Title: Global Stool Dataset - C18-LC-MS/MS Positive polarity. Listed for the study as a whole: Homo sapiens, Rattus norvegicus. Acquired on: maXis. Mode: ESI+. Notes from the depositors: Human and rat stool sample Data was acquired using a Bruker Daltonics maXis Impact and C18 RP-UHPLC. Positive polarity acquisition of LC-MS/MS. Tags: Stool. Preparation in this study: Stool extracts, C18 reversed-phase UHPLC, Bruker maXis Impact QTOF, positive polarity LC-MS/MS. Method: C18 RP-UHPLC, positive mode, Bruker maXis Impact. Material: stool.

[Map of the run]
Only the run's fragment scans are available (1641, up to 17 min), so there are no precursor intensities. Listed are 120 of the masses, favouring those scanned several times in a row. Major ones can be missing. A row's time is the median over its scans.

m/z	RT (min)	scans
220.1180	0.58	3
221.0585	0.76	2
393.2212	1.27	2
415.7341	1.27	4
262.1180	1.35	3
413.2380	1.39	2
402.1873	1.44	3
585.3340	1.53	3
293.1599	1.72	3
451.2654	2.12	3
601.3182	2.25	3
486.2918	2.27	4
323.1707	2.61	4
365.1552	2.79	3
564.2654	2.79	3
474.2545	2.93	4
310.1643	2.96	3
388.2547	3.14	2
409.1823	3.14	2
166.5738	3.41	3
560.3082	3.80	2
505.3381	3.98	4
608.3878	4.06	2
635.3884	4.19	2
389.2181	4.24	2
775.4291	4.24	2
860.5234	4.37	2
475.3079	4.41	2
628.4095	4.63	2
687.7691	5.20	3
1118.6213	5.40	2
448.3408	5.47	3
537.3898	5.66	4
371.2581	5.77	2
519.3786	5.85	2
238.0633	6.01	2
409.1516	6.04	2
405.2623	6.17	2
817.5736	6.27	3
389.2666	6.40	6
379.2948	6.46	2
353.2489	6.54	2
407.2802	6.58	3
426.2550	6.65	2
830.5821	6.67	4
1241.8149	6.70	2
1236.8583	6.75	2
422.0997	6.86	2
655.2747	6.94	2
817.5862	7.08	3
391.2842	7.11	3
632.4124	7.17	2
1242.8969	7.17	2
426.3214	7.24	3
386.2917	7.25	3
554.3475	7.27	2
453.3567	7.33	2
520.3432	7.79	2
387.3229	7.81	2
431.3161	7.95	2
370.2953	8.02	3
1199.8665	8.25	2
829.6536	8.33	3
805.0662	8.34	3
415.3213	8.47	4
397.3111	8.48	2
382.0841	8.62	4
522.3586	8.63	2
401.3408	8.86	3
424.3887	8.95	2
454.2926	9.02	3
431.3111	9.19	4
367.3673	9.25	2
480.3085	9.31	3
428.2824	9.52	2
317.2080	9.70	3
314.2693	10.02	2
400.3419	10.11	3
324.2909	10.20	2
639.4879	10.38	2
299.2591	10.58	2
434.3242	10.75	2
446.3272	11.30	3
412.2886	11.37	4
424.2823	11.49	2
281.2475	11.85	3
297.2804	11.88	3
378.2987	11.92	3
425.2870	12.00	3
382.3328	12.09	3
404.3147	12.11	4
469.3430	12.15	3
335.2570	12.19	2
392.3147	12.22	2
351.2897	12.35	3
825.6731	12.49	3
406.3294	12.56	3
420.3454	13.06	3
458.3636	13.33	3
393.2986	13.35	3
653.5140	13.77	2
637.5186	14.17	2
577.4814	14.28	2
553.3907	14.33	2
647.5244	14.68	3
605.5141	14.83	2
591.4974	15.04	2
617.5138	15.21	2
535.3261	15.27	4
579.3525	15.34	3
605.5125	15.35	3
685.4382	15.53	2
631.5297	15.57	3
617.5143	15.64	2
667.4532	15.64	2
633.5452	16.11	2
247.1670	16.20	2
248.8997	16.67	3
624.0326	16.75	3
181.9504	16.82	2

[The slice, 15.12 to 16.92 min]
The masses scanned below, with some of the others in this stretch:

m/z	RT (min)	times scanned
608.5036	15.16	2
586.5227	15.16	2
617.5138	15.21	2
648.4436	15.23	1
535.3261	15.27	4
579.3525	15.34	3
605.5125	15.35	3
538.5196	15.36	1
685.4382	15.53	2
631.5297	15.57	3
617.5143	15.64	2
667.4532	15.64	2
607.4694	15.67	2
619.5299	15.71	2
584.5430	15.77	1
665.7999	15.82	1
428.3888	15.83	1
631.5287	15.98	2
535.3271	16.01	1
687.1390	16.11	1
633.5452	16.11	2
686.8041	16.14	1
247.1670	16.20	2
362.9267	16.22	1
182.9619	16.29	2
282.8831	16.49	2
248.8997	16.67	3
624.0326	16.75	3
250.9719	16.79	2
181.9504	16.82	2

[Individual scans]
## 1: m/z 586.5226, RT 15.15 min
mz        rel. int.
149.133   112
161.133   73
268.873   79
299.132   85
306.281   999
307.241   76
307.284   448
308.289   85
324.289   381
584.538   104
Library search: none. Tentative formulas, best first: C38H68NO3+ 0.35. Fragments with one fitting formula: 161.133 C12H17+, 149.133 C11H17+.

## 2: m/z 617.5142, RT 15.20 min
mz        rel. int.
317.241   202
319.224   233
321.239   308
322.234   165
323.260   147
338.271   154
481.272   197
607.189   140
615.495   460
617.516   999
Tentative composition C39H69O5+. Some main peaks are unassigned, so the spectrum may be mixed.

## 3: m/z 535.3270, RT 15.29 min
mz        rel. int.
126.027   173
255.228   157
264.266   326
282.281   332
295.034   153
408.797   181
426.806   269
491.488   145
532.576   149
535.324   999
Tentative composition C28H48NaO8+. The call may need more than this one scan. Some main peaks are unassigned, so the spectrum may be mixed.

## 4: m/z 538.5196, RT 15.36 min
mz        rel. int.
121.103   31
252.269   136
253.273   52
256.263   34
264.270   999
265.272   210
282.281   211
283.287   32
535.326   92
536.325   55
Cer 18:1;O2/16:0, C34H67NO3, [M+H]+; ceramide by its class-specific fragments.
Peak assignments: 252.269 C17H34N+; 264.270 C18H34N+; 282.281 C18H36NO+

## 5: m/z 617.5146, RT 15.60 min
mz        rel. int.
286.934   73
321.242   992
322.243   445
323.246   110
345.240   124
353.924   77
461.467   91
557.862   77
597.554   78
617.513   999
Tentative composition C37H70NaO5+. This scan alone may not settle the call. Estimated probability 0.71.
Peak assignments: 345.240 C20H34NaO3+; 617.513 precursor

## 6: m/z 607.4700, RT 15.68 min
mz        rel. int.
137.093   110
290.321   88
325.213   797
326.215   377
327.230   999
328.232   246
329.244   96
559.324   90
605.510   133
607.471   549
Tentative composition C38H64NaO4+. Estimated probability 0.54.
Peak assignments: 137.093 C7H14NaO+; 607.471 precursor

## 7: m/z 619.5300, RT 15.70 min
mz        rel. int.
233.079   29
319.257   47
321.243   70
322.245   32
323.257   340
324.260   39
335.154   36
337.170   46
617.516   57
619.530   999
Tentative composition C37H72NaO5+. Another ion of the same compound would help confirm this. Estimated probability 0.66.
Peak assignments: 321.243 C20H33O3+; 619.530 precursor

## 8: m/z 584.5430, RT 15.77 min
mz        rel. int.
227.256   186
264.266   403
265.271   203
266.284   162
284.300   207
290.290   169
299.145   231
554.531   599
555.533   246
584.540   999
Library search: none. Tentative formulas, best first: C39H70NO2+ 0.36. Losses from the precursor: CH2O to 554.531.

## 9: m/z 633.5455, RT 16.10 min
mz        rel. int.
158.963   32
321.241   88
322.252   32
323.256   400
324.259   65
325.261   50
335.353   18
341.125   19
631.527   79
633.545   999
Tentative composition C40H73O5+. Estimated probability 0.61.
Peak assignments: 321.241 C20H33O3+; 323.256 C20H35O3+; 633.545 precursor

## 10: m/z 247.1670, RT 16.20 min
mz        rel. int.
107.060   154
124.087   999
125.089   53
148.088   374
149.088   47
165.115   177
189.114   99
Tentative composition C12H19N6+. Estimated probability 0.74.
Peak assignments: 107.060 C6H7N2+; 124.087 C6H10N3+; 148.088 C8H10N3+ (C4H9N3 lost); 165.115 C8H13N4+ (C4H6N2 lost); 189.114 C10H13N4+ (C2H6N2 lost)

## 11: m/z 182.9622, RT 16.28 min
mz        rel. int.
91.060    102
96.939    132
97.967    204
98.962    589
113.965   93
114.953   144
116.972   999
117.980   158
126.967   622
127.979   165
Likely inorganic or metal-containing ion. Estimated probability 0.80.

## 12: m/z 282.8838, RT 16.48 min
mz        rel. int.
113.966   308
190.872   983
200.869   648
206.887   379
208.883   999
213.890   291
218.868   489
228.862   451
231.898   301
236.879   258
Likely inorganic or metal-containing ion. Estimated probability 0.80.

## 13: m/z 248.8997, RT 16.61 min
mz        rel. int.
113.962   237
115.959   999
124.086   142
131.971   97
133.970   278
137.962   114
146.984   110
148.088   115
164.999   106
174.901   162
Likely inorganic or metal-containing ion. This scan alone may not settle the call. Estimated probability 0.78.

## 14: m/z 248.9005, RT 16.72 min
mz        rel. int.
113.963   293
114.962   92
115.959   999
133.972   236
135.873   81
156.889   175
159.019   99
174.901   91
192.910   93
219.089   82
Likely inorganic or metal-containing ion. This scan alone may not settle the call. Estimated probability 0.78.

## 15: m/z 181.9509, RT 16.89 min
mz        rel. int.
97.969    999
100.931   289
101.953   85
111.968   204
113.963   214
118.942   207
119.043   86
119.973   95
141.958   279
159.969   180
Likely inorganic or metal-containing ion. This scan alone may not settle the call. Estimated probability 0.78.

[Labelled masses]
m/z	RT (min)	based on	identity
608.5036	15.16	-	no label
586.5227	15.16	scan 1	no label
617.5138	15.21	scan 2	tentatively C39H69O5+ (the spectrum may be mixed)
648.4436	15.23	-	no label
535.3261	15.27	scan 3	tentatively C28H48NaO8+ (the spectrum may be mixed)
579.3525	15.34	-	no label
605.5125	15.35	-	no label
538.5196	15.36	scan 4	Cer 18:1;O2/16:0, C34H67NO3 [M+H]+
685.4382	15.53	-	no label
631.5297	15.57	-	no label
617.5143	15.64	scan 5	tentatively C37H70NaO5+
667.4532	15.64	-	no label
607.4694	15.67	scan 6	tentatively C38H64NaO4+
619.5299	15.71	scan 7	tentatively C37H72NaO5+
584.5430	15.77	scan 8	no label
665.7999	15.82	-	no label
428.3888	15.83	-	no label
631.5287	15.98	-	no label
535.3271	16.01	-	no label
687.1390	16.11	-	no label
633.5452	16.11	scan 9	tentatively C40H73O5+
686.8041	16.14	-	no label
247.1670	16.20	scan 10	tentatively C12H19N6+
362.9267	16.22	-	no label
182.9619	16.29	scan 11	probably an inorganic or metal-containing ion
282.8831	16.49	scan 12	probably an inorganic or metal-containing ion
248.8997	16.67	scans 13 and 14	probably an inorganic or metal-containing ion
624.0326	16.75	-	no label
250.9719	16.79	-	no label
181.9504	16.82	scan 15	probably an inorganic or metal-containing ion